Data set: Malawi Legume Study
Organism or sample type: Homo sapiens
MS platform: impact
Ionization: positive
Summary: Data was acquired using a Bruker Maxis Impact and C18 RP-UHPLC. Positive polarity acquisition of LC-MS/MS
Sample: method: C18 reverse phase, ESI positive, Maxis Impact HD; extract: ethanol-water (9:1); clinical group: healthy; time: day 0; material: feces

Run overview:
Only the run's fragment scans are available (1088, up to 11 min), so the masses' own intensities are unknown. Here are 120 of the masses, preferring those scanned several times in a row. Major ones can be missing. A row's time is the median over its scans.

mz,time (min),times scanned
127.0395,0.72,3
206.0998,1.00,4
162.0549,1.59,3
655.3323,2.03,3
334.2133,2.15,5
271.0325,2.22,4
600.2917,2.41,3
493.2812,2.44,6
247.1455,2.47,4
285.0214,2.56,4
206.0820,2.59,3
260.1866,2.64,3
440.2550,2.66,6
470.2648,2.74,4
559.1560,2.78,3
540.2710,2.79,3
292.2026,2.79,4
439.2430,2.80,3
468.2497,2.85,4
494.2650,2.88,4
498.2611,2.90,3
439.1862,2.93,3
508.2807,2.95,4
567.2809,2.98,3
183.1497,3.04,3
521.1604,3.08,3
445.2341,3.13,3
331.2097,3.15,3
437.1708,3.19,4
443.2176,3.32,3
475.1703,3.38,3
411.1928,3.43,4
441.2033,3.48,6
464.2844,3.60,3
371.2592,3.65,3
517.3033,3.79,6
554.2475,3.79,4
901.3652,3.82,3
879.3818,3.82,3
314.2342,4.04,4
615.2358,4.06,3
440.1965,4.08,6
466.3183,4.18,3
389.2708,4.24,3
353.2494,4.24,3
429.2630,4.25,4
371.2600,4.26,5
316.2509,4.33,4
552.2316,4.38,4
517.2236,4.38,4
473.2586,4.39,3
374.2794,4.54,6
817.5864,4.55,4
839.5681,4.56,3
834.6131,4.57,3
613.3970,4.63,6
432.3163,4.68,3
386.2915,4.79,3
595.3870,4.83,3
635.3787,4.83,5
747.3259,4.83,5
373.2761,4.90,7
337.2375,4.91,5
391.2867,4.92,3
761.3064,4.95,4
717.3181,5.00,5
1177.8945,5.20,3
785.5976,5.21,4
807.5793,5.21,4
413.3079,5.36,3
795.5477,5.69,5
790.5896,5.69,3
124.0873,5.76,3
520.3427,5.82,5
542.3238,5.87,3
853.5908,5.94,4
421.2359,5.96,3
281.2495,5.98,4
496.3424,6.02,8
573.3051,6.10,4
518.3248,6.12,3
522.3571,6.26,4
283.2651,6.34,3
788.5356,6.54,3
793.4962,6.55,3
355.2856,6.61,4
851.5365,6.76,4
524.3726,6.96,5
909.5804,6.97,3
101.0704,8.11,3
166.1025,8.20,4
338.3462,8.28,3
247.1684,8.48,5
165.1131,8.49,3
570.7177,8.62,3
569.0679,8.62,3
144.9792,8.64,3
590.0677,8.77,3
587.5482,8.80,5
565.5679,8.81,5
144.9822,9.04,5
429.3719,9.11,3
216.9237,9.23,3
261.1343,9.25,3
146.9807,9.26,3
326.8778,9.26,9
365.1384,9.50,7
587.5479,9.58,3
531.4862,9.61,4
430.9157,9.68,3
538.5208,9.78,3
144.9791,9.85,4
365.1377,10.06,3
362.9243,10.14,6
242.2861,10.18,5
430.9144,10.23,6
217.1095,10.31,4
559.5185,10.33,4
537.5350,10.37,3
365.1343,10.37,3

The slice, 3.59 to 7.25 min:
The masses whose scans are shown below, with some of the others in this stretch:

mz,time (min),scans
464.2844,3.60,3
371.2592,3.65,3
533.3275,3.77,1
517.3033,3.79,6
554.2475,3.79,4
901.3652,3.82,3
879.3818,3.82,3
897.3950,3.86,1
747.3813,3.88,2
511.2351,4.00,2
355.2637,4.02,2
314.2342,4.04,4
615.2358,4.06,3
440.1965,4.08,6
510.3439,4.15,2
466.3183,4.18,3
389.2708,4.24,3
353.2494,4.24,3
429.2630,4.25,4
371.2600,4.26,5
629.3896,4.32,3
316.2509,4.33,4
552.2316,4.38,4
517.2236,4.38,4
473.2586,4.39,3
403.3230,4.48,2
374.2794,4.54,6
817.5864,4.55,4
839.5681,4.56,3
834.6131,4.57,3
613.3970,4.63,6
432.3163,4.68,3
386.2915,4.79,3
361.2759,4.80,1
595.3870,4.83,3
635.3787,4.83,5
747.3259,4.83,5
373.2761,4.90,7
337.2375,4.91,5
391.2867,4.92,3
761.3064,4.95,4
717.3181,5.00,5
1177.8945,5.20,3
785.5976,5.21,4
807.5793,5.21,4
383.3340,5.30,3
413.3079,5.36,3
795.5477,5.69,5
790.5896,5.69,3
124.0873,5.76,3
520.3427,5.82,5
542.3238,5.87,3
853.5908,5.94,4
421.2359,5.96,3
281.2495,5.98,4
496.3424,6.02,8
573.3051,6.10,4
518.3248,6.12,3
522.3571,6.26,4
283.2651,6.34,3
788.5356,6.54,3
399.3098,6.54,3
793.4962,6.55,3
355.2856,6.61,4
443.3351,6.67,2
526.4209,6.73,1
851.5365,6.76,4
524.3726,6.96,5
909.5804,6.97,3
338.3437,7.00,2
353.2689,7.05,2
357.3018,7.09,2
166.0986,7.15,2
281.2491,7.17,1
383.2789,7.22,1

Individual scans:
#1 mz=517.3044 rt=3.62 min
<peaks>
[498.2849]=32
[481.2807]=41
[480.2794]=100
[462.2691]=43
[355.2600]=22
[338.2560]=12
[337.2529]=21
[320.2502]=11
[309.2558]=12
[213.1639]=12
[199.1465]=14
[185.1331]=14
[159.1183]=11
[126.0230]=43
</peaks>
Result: No confident match or formula.

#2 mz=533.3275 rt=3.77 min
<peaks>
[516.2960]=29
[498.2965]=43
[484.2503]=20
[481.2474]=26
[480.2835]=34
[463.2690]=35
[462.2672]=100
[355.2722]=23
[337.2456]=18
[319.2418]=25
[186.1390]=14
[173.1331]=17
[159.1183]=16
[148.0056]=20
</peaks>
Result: Ion C26H49N2O7S+, likely [M+NH4]+ of C26H45NO7S; structure open. (p = 0.80).
Peaks:
  148.0056 C4H6NO3S+
  173.1331 C13H17+
  462.2672 C26H40NO4S+
Ranked candidates for C26H45NO7S [M+NH4]+:
  CC(CCC(=O)NCCS(=O)(=O)O)C1CCC2C3CC(O)C4CC(O)CCC4(C)C3CC(O)C12C 15%
  Taurocholic acid, CC(CCC(=O)NCCS(=O)(=O)O)C1CCC2C3C(O)CC4CC(O)CCC4(C)C3CC(O)C12C 12%
  taurohyocholic acid, CC(CCC(=O)NCCS(=O)(=O)O)C1CCC2C3C(O)C(O)C4CC(O)CCC4(C)C3CCC12C 5%
  CC1CC(O)CC2CC(O)C3C(CC(O)C4(C)C(C(C)CCC(=O)NCCS(=O)(=O)O)CCC34)C12 4%
  not listed 64%

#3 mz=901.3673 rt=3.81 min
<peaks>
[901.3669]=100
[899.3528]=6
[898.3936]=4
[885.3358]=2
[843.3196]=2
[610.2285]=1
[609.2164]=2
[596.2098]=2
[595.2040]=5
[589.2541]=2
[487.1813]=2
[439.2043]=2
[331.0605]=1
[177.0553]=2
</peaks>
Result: Ion formula probably C48H54N4NaO12+. This ion alone may not settle the call. (p = 0.72).
Peaks:
  177.0553 C10H9O3+
  843.3196 C45H48N4NaO11+ loss of C3H6O
  885.3358 C47H50N4NaO12+ loss of CH4
  901.3669 precursor

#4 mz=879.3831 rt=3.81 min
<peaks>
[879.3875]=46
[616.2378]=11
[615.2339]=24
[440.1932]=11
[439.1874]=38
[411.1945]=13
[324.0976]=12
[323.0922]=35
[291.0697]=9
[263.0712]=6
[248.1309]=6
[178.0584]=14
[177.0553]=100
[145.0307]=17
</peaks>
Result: Ion C48H55N4O12+, likely [M+H]+ of C48H54N4O12; structure open. (p = 0.72).
Peaks:
  177.0553 C10H9O3+
  439.1874 C24H27N2O6+
  879.3875 precursor

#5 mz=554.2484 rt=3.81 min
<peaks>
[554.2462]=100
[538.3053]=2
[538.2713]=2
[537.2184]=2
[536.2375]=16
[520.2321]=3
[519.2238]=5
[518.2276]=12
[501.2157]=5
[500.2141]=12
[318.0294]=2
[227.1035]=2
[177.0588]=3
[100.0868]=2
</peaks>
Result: Neutral losses: NH3 to 537.2184, H2O to 536.2375, 2 H2O to 518.2276, 3 H2O to 500.2141. Fragments with one fitting formula: 100.0868 C4H10N3+. Ranked ion formulas (unconfirmed): C30H34F2N3O5+ 0.17.

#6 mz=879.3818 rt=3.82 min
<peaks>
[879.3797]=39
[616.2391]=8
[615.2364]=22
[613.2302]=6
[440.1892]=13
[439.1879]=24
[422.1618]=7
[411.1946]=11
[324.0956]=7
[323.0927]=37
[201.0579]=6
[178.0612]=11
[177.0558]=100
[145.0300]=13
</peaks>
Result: Ion C48H55N4O12+, likely [M+H]+ of C48H54N4O12; structure open. (p = 0.72).
Peaks:
  177.0558 C10H9O3+
  422.1618 C24H24NO6+
  439.1879 C24H27N2O6+
  879.3797 precursor

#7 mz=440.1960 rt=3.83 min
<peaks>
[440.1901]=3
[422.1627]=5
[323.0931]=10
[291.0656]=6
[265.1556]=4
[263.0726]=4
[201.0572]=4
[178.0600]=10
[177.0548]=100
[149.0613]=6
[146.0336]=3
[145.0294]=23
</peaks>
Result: Likely metal adduct ion. (p = 0.59)

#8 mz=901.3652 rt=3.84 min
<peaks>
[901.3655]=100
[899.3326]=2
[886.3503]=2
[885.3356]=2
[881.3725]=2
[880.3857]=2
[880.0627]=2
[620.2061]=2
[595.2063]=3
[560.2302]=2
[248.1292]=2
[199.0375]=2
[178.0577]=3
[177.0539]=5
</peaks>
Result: Appears at about the same time as scan 4, and the two masses fit one molecule, C48H54N4O12, as [M+H]+ there and [M+Na]+ here. That would make the ion C48H54N4NaO12+.
Peaks:
  177.0539 C8H7N3O2+•
  199.0375 C10H8NaO3+
  248.1292 C14H18NO3+
  885.3356 C47H50N4NaO12+ loss of CH4
  901.3655 precursor

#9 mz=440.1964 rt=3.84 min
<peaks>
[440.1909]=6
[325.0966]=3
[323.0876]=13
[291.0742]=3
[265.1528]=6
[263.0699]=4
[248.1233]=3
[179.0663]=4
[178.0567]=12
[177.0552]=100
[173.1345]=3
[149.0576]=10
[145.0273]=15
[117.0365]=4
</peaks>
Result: Ion formula probably C21H30NO9+. A better scan would help confirm this. (p = 0.68).
Peaks:
  177.0552 C10H9O3+
  440.1909 precursor

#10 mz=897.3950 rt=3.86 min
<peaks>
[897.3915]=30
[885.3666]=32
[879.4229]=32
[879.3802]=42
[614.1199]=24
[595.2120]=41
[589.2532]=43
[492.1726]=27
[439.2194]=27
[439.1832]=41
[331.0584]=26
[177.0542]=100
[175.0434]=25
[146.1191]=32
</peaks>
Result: Ion formula probably C48H57N4O13+. This ion alone may not settle the call. (p = 0.60).
Peaks:
  177.0542 C10H9O3+
  331.0584 C15H11N2O7+
  614.1199 C31H22N2O12+•
  879.3802 C48H55N4O12+ loss of H2O
  897.3915 precursor

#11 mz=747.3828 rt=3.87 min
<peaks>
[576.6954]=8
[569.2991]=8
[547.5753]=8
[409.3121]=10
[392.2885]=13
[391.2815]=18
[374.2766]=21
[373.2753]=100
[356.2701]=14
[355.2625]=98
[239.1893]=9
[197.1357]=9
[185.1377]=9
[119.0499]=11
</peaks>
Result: Ion C36H59O16+, likely [M+H]+ of C36H58O16; structure open. (p = 0.75). Class: Steroids and steroid derivatives.
Peaks:
  119.0499 C8H7O+
  355.2625 C24H35O2+
  356.2701 C24H36O2+•
  373.2753 C24H37O3+
  409.3121 C28H41O2+
  569.2991 C29H45O11+ loss of C7H14O5

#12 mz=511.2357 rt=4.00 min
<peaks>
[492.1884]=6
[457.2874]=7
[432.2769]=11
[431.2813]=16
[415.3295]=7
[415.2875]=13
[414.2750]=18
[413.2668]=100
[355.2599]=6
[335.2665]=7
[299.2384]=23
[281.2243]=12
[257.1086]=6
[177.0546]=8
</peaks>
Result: Ion C24H40NaO8S+, likely [M+Na]+ of C24H40O8S; structure open. (p = 0.81).
Peaks:
  177.0546 C10H9O3+
  299.2384 C21H31O+
  355.2599 C22H36NaO2+ loss of C2H4O6S
  413.2668 C24H38NaO4+ loss of H2O4S
  414.2750 C24H39NaO4+•

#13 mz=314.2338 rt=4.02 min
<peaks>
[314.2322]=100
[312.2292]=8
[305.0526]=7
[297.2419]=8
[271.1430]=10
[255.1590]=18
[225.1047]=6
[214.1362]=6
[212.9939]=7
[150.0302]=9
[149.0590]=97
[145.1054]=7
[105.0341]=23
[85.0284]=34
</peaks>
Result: Ion formula C17H32NO4+; adduct and structure open. A better scan would help confirm this.

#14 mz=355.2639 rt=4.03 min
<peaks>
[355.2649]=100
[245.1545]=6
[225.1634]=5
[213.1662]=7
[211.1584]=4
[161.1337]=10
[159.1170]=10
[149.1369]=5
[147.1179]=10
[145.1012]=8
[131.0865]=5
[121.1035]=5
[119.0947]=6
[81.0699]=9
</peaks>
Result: Ion formula C24H35O2+; adduct and structure open.

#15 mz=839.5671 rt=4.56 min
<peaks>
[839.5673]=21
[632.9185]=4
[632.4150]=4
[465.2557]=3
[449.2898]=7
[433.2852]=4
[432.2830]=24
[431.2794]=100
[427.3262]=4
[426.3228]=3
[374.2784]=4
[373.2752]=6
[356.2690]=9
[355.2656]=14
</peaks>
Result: Ion formula C48H80NaO10+; adduct and structure open. (p = 1.00).
Peaks:
  355.2656 C24H35O2+
  373.2752 C24H37O3+
  839.5673 precursor

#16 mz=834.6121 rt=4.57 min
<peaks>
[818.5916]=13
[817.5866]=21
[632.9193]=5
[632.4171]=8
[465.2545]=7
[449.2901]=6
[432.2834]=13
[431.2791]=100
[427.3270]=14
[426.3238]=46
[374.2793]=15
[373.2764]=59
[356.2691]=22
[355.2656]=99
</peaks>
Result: Ion formula C48H84NO10+; adduct and structure open. (p = 0.97). Class: Steroids and steroid derivatives.
Peaks:
  355.2656 C24H35O2+
  373.2764 C24H37O3+
  426.3238 C24H44NO5+
  431.2791 C26H39O5+
  449.2901 C26H41O6+
  632.4171 C36H58NO8+
  817.5866 C48H81O10+ loss of NH3
  818.5916 C48H82O10+•

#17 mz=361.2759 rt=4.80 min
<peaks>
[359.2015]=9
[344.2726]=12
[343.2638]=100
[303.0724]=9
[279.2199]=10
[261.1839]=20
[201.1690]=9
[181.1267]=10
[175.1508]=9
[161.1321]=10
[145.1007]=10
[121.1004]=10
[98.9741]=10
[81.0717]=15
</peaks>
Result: Ion formula C23H37O3+; adduct and structure open. (p = 0.94).
Peaks:
  145.1007 C11H13+
  161.1321 C12H17+
  343.2638 C23H35O2+ loss of H2O
  344.2726 C23H36O2+•

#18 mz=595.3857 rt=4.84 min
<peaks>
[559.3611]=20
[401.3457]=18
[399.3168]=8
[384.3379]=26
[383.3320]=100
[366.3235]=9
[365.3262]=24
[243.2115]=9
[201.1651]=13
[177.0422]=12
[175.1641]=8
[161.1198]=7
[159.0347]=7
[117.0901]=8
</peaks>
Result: Ion formula C33H55O9+; adduct and structure open. (p = 0.96). Class: Steroids and steroid derivatives.
Peaks:
  201.1651 C15H21+
  243.2115 C18H27+
  383.3320 C27H43O+
  559.3611 C33H51O7+ loss of 2 H2O

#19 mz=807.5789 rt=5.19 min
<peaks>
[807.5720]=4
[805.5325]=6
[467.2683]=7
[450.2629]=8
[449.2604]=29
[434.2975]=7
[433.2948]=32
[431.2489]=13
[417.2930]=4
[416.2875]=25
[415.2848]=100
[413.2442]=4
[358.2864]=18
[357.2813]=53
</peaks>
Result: Ion formula C48H80NaO8+; adduct and structure open. (p = 1.00).
Peaks:
  357.2813 C24H37O2+
  807.5720 precursor

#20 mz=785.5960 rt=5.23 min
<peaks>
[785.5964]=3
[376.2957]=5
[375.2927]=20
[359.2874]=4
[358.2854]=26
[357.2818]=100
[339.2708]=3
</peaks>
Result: Ion formula C48H81O8+; adduct and structure open. (p = 1.00).
Peaks:
  357.2818 C24H37O2+
  785.5964 precursor

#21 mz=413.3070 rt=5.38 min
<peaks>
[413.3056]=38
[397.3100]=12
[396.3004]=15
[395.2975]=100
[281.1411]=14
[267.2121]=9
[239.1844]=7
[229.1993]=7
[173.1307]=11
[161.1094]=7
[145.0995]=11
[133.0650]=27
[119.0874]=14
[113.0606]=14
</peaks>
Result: Ion formula C27H41O3+; adduct and structure open. (p = 0.97).
Peaks:
  113.0606 C6H9O2+
  133.0650 C9H9O+
  267.2121 C20H27+ loss of C7H14O3
  395.2975 C27H39O2+ loss of H2O
  413.3056 precursor

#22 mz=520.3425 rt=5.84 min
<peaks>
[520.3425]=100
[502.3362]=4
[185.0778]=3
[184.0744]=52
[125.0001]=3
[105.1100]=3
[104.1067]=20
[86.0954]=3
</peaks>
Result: [M+H]+ of LPC 18:2, C26H50NO7P (rule-based lipid annotation). Double-bond position and branching are not determined.
Peaks:
  104.1067 C5H14NO+
  125.0001 C2H6O4P+
  184.0744 C5H15NO4P+
  520.3425 precursor

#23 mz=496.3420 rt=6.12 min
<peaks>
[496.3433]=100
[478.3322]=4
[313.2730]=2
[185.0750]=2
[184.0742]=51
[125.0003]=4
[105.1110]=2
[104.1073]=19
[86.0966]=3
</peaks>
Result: [M+H]+ of LPC 16:0, C24H50NO7P (rule-based lipid annotation). The spectrum gives chain length, not branching or attachment site.
Peaks:
  86.0966 C5H12N+
  104.1073 C5H14NO+
  125.0003 C2H6O4P+
  184.0742 C5H15NO4P+
  313.2730 C19H37O3+ loss of C5H14NO4P
  478.3322 C24H49NO6P+ loss of H2O
  496.3433 precursor

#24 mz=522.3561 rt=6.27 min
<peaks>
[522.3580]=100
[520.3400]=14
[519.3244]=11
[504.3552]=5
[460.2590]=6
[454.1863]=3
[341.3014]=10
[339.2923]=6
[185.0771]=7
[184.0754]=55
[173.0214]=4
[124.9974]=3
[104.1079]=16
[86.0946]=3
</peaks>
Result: Ion formula C26H53NO7P+; adduct and structure open. (p = 0.98).
Peaks:
  104.1079 C5H14NO+
  173.0214 C3H10O6P+
  184.0754 C12H10NO+
  339.2923 C24H37N+•
  522.3580 precursor

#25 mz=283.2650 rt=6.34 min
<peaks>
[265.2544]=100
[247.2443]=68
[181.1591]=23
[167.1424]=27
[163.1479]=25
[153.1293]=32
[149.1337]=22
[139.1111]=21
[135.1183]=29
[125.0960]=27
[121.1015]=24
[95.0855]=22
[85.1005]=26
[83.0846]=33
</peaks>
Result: Ion formula C18H35O2+; adduct and structure open. (p = 1.00).
Peaks:
  85.1005 C6H13+ loss of C12H22O2
  95.0855 C7H11+ loss of C11H24O2
  121.1015 C9H13+
  125.0960 C8H13O+ loss of C10H22O
  139.1111 C9H15O+ loss of C9H20O
  149.1337 C11H17+
  167.1424 C11H19O+ loss of C7H16O
  181.1591 C12H21O+ loss of C6H14O
  265.2544 C18H33O+ loss of H2O

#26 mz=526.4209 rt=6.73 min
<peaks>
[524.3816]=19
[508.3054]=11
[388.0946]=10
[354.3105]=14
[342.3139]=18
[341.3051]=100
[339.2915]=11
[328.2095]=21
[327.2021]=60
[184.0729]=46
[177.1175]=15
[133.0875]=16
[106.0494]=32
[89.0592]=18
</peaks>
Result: Fragments with one fitting formula: 106.0494 C3H8NO3+, 89.0592 C4H9O2+.

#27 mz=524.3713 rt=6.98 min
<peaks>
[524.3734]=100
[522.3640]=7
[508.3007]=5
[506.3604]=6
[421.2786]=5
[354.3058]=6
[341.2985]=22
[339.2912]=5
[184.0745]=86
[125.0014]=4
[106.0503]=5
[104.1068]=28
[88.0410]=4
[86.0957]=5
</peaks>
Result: LPC 18:0, C26H54NO7P, [M+H]+; lysophosphatidylcholine by its class-specific fragments.
Peaks:
  86.0957 C5H12N+
  104.1068 C5H14NO+
  106.0503 C3H8NO3+
  184.0745 C5H15NO4P+
  339.2912 C21H39O3+
  506.3604 C26H53NO6P+ loss of H2O
  524.3734 precursor

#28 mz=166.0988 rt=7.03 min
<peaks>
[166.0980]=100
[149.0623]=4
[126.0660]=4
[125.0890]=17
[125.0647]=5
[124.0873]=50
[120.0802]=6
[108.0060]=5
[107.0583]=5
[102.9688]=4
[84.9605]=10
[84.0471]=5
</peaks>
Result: Ion C8H12N3O+, likely [M+H]+ of C8H11N3O; structure open. A better scan would help confirm this. (p = 0.80).
Peaks:
  124.0873 C6H10N3+ loss of C2H2O
  126.0660 C5H8N3O+ loss of C3H4
  166.0980 precursor

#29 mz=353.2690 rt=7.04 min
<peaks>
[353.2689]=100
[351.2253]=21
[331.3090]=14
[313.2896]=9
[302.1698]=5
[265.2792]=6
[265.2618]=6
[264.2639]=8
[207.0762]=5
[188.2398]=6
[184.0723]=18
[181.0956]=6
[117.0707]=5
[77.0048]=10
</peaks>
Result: Fragments with one fitting formula: 117.0707 C9H9+.

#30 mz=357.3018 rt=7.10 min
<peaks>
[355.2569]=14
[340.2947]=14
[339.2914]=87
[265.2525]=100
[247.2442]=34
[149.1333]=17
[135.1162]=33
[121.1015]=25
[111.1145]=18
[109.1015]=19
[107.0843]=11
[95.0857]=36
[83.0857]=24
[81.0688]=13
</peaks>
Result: [M+H]+ of C21H40O4. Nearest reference: MG 18:1; the fit is partial. The chain is known only by its carbons and double bonds.
Peaks:
  83.0857 C6H11+
  95.0857 C7H11+
  109.1015 C8H13+
  121.1015 C9H13+
  135.1162 C10H15+
  149.1333 C11H17+
  265.2525 C18H33O+ loss of C3H8O3
  339.2914 C21H39O3+ loss of H2O

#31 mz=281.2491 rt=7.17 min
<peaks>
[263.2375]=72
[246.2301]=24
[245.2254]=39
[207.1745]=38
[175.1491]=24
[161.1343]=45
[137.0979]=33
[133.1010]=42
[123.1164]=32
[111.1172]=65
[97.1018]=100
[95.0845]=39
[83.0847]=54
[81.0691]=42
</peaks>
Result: Ion formula C18H33O2+; adduct and structure open. A better scan would help confirm this.

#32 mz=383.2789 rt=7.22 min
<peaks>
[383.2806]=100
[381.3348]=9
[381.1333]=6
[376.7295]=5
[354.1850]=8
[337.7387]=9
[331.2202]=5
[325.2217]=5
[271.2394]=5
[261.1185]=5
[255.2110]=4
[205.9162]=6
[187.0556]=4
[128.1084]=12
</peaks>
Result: Ion formula probably C22H39O5+. A better scan would help confirm this.

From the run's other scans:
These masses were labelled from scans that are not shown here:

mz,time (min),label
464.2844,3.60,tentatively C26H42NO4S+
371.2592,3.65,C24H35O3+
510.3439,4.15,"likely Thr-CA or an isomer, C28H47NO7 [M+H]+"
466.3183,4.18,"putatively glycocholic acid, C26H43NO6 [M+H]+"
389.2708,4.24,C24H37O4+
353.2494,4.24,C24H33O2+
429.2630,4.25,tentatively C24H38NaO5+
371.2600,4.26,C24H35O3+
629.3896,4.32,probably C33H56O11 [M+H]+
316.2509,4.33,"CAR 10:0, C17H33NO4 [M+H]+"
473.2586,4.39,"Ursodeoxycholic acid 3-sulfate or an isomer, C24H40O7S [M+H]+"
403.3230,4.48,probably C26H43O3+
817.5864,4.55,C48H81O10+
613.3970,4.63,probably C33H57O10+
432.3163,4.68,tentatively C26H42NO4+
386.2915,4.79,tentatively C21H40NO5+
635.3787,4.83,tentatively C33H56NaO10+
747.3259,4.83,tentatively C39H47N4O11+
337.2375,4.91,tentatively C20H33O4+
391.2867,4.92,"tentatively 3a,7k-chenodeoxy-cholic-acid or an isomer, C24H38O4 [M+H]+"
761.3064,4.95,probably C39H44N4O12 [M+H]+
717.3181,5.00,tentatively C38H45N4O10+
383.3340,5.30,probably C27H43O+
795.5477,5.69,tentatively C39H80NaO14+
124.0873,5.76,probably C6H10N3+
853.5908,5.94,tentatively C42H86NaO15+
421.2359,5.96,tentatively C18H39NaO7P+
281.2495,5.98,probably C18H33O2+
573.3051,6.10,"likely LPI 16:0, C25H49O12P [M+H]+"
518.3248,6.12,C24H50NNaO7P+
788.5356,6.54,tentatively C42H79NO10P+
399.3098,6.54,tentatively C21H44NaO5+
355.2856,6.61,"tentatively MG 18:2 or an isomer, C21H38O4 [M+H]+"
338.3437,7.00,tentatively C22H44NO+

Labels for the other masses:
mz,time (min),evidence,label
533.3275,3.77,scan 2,probably C26H45NO7S [M+NH4]+
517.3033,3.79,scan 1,no label
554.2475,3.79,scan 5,no label
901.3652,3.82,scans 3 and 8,tentatively C48H54N4NaO12+
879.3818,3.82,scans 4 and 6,probably C48H54N4O12 [M+H]+
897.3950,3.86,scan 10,tentatively C48H57N4O13+
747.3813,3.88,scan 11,probably C36H58O16 [M+H]+
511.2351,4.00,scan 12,probably C24H40O8S [M+Na]+
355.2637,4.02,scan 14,probably C24H35O2+
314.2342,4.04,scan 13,probably C17H32NO4+
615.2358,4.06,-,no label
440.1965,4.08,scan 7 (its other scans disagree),probably a metal adduct ion
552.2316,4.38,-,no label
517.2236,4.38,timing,probably [M+2Na-H]+ of the molecule that gives 473.2586 (Ursodeoxycholic acid 3-sulfate or an isomer)
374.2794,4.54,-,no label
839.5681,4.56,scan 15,C48H80NaO10+
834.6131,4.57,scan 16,C48H84NO10+
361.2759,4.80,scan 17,C23H37O3+
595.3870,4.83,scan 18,C33H55O9+
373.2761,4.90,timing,"probably [M+H-H2O]+ of the molecule that gives 391.2867 (tentatively 3a,7k-chenodeoxy-cholic-acid or an isomer)"
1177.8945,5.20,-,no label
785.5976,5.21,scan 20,C48H81O8+
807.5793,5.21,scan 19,C48H80NaO8+
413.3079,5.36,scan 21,C27H41O3+
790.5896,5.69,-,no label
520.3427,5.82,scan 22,"LPC 18:2, C26H50NO7P [M+H]+"
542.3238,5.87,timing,probably [M+Na]+ of the molecule that gives 520.3427 (LPC 18:2)
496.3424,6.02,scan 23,"LPC 16:0, C24H50NO7P [M+H]+"
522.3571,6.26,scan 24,C26H53NO7P+
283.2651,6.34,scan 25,C18H35O2+
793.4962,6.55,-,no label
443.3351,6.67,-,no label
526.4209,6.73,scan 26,no label
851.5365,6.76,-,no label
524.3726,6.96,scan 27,"LPC 18:0, C26H54NO7P [M+H]+"
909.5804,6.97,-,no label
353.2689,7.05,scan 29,no label
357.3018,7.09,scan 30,"tentatively MG 18:1 or an isomer, C21H40O4 [M+H]+"
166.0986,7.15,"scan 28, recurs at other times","probably C8H11N3O [M+H]+ (perhaps background, or a peak's tail)"
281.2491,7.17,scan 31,probably C18H33O2+
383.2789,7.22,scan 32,tentatively C22H39O5+

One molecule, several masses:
- At 4.39 min, 2 masses probably come from one molecule, Ursodeoxycholic acid 3-sulfate or an isomer (C24H40O7S): 473.2586 [M+H]+ and 517.2236 [M+2Na-H]+.
- At 4.92 min, 2 masses probably come from one molecule, tentatively 3a,7k-chenodeoxy-cholic-acid or an isomer (C24H38O4): 391.2867 [M+H]+ and 373.2761 [M+H-H2O]+.
- At 5.82 min, 2 masses probably come from one molecule, LPC 18:2 (C26H50NO7P): 520.3427 [M+H]+ and 542.3238 [M+Na]+.